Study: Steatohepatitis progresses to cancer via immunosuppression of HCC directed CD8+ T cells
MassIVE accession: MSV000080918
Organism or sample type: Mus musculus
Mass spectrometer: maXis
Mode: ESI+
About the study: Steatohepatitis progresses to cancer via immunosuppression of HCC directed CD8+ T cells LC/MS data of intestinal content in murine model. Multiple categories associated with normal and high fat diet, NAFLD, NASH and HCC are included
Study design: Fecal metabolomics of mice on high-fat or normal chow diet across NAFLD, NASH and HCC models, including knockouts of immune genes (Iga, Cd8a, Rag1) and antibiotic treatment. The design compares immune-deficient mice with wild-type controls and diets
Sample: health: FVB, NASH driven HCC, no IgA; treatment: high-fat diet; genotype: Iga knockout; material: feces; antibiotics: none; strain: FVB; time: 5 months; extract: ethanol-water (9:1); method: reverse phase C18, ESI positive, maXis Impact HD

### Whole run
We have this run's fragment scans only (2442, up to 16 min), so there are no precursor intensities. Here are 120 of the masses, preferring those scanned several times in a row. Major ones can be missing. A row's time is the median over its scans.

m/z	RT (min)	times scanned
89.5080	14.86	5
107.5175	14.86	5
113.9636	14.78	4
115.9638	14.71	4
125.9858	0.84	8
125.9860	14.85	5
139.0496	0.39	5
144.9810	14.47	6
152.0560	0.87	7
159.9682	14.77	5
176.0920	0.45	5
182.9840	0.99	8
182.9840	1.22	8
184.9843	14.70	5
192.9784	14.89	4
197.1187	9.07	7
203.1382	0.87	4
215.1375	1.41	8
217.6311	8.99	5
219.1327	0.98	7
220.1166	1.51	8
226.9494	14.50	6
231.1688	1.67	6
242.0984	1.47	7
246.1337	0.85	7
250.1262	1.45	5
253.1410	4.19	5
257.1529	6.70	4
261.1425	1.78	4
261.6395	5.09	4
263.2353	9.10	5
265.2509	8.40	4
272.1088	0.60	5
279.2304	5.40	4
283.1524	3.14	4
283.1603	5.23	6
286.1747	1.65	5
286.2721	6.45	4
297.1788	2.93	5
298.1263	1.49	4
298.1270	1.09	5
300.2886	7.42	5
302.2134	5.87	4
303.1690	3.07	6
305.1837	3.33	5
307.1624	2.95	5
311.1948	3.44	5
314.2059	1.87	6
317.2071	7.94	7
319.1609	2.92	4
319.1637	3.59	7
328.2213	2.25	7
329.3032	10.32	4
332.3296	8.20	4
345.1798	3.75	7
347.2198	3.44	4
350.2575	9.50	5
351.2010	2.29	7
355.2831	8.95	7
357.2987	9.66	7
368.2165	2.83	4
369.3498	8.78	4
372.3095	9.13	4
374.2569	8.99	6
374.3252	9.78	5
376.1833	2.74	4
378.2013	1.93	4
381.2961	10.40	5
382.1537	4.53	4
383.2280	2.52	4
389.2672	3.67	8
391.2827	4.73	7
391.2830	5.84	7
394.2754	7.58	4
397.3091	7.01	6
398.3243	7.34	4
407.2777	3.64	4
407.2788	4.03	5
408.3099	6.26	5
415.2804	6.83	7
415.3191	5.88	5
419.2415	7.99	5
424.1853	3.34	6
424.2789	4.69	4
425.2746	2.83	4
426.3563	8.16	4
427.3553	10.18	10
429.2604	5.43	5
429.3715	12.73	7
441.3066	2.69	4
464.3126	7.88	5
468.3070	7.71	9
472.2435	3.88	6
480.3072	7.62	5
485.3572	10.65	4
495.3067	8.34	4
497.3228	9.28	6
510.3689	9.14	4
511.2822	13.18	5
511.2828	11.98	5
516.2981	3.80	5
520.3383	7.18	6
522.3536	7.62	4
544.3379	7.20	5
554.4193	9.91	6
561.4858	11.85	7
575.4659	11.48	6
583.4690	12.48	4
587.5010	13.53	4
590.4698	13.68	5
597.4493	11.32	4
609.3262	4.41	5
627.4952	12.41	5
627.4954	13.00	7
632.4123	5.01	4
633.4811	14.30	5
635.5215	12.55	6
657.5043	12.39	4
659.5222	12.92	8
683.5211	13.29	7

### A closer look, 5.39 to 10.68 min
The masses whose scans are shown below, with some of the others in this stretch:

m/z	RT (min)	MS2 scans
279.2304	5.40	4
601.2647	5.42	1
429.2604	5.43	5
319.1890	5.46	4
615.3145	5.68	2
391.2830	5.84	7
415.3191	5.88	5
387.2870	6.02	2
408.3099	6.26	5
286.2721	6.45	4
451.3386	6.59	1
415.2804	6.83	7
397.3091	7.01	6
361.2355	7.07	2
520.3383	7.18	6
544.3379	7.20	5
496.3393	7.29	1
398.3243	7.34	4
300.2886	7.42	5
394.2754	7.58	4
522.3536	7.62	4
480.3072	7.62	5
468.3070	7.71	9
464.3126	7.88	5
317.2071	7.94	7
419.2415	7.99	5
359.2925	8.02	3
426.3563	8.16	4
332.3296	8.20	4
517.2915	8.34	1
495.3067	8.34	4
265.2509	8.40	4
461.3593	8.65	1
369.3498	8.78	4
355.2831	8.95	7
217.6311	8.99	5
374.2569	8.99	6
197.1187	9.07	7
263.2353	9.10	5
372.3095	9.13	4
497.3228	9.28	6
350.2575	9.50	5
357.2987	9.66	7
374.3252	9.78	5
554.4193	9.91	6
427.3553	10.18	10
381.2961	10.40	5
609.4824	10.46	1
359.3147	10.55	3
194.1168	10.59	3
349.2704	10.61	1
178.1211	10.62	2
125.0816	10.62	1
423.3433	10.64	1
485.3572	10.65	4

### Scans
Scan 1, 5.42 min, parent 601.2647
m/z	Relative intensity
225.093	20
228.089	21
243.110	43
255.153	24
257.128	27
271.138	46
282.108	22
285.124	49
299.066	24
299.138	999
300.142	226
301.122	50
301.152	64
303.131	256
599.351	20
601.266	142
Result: Ion formula C33H37N4O7+; adduct and structure open. Likely class: Tetrapyrroles and derivatives.
Annotated peaks: 243.110 = C14H15N2O2+; 271.138 = C11H19N4O4+; 299.138 = C17H19N2O3+; 301.122 = C21H17O2+; 301.152 = C17H21N2O3+; 303.131 = C16H19N2O4+; 601.266 = C33H37N4O7+ (precursor)

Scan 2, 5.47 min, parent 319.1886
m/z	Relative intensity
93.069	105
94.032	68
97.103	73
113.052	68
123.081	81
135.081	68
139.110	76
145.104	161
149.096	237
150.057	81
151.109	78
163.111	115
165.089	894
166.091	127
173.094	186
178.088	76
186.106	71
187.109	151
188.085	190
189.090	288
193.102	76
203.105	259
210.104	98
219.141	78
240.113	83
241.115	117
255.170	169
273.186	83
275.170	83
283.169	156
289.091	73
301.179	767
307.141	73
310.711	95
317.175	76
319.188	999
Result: Ion C19H27O4+, likely [M+H]+ of C19H26O4; structure open.
Annotated peaks: 93.069 = C7H9+; 123.081 = C8H11O+; 135.081 = C9H11O+; 139.110 = C9H15O+; 149.096 = C10H13O+; 163.111 = C11H15O+; 165.089 = C10H13O2+; 173.094 = C12H13O+; 187.109 = C13H15O+; 189.090 = C12H13O2+; 203.105 = C13H15O2+; 283.169 = C19H23O2+ loss of 2 H2O; 301.179 = C19H25O3+ loss of H2O; 319.188 = C19H27O4+ (precursor)

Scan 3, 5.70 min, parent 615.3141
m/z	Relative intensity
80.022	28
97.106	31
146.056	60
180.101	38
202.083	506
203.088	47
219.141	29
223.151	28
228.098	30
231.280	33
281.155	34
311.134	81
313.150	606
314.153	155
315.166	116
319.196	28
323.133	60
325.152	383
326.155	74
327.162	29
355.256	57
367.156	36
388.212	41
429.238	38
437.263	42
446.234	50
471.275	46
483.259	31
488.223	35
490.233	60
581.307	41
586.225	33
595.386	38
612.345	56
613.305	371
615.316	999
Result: Ion C33H44N4NaO6+, likely [M+Na]+ of C33H44N4O6; structure open. Likely class: Tetrapyrroles and derivatives.
Chance of each structure for C33H44N4O6 [M+Na]+: CCC1=C(C)C(Cc2[nH]c(Cc3[nH]c(CC4NC(=O)C(CC)=C4C)c(C)c3CCC(=O)O)c(CCC(=O)O)c2C)NC1=O: 0.27; Urobilinogen, CCC1=C(C)C(Cc2[nH]c(Cc3[nH]c(CC4NC(=O)C(C)=C4CC)c(C)c3CCC(=O)O)c(CCC(=O)O)c2C)NC1=O: 0.26; other: 0.47
Annotated peaks: 180.101 = C10H14NO2+; 281.155 = C11H22N4NaO3+; 615.316 = C33H44N4NaO6+ (precursor)

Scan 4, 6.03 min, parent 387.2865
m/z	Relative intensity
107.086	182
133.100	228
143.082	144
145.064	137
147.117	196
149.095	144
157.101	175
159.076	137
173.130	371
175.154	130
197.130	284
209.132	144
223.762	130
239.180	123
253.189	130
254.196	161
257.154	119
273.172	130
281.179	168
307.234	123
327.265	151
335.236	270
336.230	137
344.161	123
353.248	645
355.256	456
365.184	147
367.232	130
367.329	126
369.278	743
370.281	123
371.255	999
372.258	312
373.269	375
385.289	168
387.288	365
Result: Tentative composition C25H39O3+.
Annotated peaks: 107.086 = C8H11+; 133.100 = C10H13+; 145.064 = C10H9O+; 147.117 = C11H15+; 149.095 = C10H13O+; 157.101 = C12H13+; 173.130 = C13H17+; 197.130 = C15H17+; 209.132 = C16H17+; 239.180 = C18H23+; 257.154 = C17H21O2+; 327.265 = C23H35O+ loss of C2H4O2; 335.236 = C24H31O+; 353.248 = C24H33O2+; 369.278 = C25H37O2+ loss of H2O; 371.255 = C24H35O3+ loss of CH4; 373.269 = C24H37O3+ loss of CH2; 387.288 = C25H39O3+ (precursor)

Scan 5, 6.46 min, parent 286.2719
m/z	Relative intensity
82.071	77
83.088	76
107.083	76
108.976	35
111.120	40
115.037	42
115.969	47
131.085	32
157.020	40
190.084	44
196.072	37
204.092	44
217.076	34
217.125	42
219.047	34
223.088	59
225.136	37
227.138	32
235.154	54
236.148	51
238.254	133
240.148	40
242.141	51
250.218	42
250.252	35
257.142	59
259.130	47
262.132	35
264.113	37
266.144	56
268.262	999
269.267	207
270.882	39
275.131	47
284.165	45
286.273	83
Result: Ion C17H36NO2+, likely [M+H]+ of C17H35NO2; structure open.
Annotated peaks: 268.262 = C17H34NO+ loss of H2O; 286.273 = C17H36NO2+ (precursor)

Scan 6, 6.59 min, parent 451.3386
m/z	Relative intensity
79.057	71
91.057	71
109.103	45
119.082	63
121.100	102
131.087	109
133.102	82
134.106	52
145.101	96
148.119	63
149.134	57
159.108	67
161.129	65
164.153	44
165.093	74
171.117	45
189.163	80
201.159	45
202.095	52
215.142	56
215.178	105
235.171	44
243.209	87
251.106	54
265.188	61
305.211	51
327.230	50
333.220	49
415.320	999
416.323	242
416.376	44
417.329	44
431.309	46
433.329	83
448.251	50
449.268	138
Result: Ion formula C27H47O5+; adduct and structure open. Likely class: Steroids and steroid derivatives.
Annotated peaks: 121.100 = C9H13+; 145.101 = C11H13+; 171.117 = C13H15+; 189.163 = C14H21+; 215.142 = C15H19O+; 215.178 = C16H23+; 243.209 = C18H27+; 305.211 = C19H29O3+; 415.320 = C27H43O3+ loss of 2 H2O; 433.329 = C27H45O4+ loss of H2O

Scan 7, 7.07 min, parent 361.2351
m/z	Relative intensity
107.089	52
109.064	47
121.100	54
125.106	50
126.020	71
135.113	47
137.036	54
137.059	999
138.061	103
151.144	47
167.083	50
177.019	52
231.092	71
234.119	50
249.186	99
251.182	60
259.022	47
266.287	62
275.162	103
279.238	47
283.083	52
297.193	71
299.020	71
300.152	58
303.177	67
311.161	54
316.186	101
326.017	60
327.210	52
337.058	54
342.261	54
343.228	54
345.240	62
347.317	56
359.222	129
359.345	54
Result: Ion formula C22H33O4+; adduct and structure open.
Annotated peaks: 109.064 = C7H9O+; 121.100 = C9H13+; 137.059 = C8H9O2+; 275.162 = C17H23O3+ loss of C5H10O; 343.228 = C22H31O3+ loss of H2O

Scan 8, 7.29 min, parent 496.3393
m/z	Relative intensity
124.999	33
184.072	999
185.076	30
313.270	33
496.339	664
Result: Ion formula C24H51NO7P+; adduct and structure open. Likely class: Glycerophospholipids.
Annotated peaks: 184.072 = C5H15NO4P+; 496.339 = C24H51NO7P+ (precursor)

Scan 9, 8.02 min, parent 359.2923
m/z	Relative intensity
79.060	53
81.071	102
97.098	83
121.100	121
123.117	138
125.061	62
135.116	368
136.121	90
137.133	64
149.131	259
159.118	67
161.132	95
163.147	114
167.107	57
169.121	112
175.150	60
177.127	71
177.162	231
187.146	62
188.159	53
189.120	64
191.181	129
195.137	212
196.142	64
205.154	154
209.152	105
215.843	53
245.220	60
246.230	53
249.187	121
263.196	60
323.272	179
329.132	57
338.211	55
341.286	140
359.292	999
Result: Ion formula C24H39O2+; adduct and structure open.
Annotated peaks: 121.100 = C9H13+; 123.117 = C9H15+; 135.116 = C10H15+; 137.133 = C10H17+; 149.131 = C11H17+; 161.132 = C12H17+; 163.147 = C12H19+; 167.107 = C10H15O2+; 169.121 = C10H17O2+; 177.127 = C12H17O+; 177.162 = C13H21+; 187.146 = C14H19+; 195.137 = C12H19O2+; 209.152 = C13H21O2+; 323.272 = C24H35+ loss of 2 H2O; 359.292 = C24H39O2+ (precursor)

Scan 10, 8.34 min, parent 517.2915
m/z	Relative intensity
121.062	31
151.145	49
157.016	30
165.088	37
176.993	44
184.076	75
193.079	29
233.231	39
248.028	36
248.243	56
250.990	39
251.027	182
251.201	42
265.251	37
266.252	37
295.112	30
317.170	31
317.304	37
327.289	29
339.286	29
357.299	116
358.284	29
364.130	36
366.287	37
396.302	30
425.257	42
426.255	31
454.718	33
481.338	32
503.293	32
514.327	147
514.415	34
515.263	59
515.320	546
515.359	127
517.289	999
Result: Tentative composition C24H47NaO8P+. This scan alone may not settle the call.

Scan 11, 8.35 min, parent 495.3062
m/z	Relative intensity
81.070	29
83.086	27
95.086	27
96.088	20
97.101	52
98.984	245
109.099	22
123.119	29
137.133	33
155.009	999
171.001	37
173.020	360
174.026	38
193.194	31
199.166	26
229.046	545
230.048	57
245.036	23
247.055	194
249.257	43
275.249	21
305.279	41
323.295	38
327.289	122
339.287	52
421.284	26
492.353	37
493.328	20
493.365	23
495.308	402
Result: Likely the lipid LPG O-18:2 (C24H47O8P, [M+H]+).
Annotated peaks: 97.101 = C7H13+; 98.984 = H4O4P+; 155.009 = C3H8O5P+; 173.020 = C3H10O6P+; 247.055 = C6H16O8P+; 249.257 = C18H33+; 327.289 = C20H39O3+; 339.287 = C21H39O3+; 495.308 = C24H48O8P+ (precursor)

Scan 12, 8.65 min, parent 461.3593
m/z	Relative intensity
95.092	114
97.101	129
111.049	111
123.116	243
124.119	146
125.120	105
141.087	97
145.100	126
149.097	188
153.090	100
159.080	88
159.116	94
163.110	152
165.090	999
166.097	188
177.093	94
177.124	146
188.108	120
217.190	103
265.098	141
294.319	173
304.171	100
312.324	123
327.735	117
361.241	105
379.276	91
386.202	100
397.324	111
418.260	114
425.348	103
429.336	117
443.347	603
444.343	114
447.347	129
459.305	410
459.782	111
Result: Ion formula C29H49O4+; adduct and structure open.
Chance of each structure for C29H48O4 [M+H]+: 13'-carboxy-alpha-tocopherol, Cc1c(C)c2c(c(C)c1O)CCC(C)(CCCC(C)CCCC(C)CCCC(C)C(=O)O)O2: 0.38; other: 0.62
Annotated peaks: 97.101 = C7H13+; 123.116 = C9H15+; 145.100 = C11H13+; 149.097 = C10H13O+; 153.090 = C9H13O2+; 159.080 = C11H11O+; 159.116 = C12H15+; 163.110 = C11H15O+; 165.090 = C10H13O2+; 429.336 = C28H45O3+ loss of CH4O; 443.347 = C29H47O3+ loss of H2O; 447.347 = C28H47O4+ loss of CH2

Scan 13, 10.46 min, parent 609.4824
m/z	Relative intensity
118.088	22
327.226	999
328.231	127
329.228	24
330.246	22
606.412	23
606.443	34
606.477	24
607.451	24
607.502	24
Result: Tentative composition C38H66NaO4+.
Chance of each structure for C38H66O4 [M+Na]+: CCCCCC=CCC=CCC=CCC=CCCCC(=O)OC(CCCCCCCCC)CCCCCCCC(=O)O: 0.07; CCCCCC=CCC=CCC=CCC=CCCCC(=O)OC(CCCCCCC)CCCCCCCCCC(=O)O: 0.05; 12-hydroxy stearic acid-C20:4, CCCCCC=CCC=CCC=CCC=CCCCC(=O)OC(CCCCCC)CCCCCCCCCCC(=O)O: 0.05; CCCCCC=CCC=CCC=CCC=CCCCC(=O)OC(CCCCCCCCCCC)CCCCCC(=O)O: 0.04; CCCCCC=CCC=CCC=CCC=CCCCC(=O)OC(CCCCCCCC)CCCCCCCCC(=O)O: 0.04; other: 0.75
Annotated peaks: 327.226 = C20H32NaO2+

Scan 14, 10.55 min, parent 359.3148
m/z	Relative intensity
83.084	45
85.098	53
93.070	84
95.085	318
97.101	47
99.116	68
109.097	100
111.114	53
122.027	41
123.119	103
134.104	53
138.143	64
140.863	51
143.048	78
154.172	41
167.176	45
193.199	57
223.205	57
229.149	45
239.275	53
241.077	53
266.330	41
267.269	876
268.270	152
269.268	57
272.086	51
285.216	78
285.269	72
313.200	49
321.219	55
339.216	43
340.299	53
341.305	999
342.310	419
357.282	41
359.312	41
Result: Likely the lipid MG 18:0 (C21H42O4, [M+H]+).
Annotated peaks: 83.084 = C6H11+; 93.070 = C7H9+; 95.085 = C7H11+; 97.101 = C7H13+; 99.116 = C7H15+; 267.269 = C18H35O+ loss of C3H8O3; 341.305 = C21H41O3+ loss of H2O; 359.312 = C21H43O4+ (precursor)

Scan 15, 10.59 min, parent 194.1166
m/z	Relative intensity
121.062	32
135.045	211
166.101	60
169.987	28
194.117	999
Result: Tentative composition C11H16NO2+.

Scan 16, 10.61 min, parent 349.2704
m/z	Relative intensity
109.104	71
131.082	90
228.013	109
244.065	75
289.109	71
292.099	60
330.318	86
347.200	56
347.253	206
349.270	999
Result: Ion formula C20H38NaO3+; adduct and structure open. Another ion of the same compound would help confirm this.

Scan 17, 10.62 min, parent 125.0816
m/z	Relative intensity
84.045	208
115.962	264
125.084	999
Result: Tentative composition C5H9N4+. This scan alone may not settle the call.

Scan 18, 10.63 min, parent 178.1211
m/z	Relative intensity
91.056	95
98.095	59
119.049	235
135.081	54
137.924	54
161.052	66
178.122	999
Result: Ion C11H16NO+, likely [M+H]+ of C11H15NO; structure open.
Annotated peaks: 98.095 = C6H12N+ loss of C5H4O; 119.049 = C8H7O+ loss of C3H9N; 135.081 = C9H11O+ loss of C2H5N; 178.122 = C11H16NO+ (precursor)

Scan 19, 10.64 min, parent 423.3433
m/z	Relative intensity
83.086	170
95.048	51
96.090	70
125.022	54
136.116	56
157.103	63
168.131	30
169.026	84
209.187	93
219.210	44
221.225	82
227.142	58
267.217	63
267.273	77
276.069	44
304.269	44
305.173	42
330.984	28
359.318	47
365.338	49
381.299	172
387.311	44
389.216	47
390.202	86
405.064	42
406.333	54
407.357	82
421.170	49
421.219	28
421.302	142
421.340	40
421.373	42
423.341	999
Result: Mass differences fit C3H6 to 381.299. Small ions: 83.086 C6H11+.

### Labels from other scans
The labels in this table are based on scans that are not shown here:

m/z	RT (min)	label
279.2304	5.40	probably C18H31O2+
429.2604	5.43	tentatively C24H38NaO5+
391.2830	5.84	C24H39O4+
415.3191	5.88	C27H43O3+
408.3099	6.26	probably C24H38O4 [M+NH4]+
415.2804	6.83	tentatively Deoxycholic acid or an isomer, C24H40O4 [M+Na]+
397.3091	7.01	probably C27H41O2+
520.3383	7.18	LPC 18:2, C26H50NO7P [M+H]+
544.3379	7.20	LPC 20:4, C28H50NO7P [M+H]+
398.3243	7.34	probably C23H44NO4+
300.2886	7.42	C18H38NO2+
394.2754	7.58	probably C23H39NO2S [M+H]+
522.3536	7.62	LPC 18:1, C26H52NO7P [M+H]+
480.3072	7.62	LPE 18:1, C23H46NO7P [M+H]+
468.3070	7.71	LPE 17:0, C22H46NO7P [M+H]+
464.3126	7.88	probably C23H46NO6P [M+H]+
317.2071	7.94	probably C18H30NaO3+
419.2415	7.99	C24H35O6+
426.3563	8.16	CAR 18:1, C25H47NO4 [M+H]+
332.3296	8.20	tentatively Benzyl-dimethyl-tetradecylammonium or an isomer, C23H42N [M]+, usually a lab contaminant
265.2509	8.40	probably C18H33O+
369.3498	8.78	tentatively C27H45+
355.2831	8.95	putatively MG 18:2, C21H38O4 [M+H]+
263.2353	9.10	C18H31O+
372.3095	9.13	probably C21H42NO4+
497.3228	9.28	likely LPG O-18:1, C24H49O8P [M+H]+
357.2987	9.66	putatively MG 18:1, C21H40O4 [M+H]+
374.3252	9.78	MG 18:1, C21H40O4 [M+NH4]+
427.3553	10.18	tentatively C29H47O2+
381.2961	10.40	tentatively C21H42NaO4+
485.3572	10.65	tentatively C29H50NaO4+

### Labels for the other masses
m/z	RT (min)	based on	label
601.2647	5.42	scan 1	C33H37N4O7+
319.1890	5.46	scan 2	probably C19H26O4 [M+H]+
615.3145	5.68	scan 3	probably C33H44N4O6 [M+Na]+
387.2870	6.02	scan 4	tentatively C25H39O3+
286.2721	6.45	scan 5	probably C17H35NO2 [M+H]+
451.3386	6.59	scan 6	C27H47O5+
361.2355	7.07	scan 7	C22H33O4+
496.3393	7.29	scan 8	C24H51NO7P+
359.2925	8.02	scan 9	C24H39O2+
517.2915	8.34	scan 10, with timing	probably [M+Na]+ of the molecule that gives 495.3067 (likely LPG O-18:2)
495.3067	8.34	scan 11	likely LPG O-18:2, C24H47O8P [M+H]+
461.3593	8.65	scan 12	C29H49O4+
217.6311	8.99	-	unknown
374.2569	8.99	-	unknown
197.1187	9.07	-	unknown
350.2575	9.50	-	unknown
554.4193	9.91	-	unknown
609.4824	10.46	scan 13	tentatively C38H66NaO4+
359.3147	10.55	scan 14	likely MG 18:0, C21H42O4 [M+H]+
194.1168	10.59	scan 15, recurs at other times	tentatively C11H16NO2+ (perhaps background, or a peak's tail)
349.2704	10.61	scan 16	probably C20H38NaO3+
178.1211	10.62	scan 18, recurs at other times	probably C11H15NO [M+H]+ (perhaps background, or a peak's tail)
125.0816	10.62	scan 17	tentatively C5H9N4+
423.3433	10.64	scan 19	unknown

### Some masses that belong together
- At 8.34 min, 2 masses probably come from one molecule, likely LPG O-18:2 (C24H47O8P): 495.3067 [M+H]+ and 517.2915 [M+Na]+.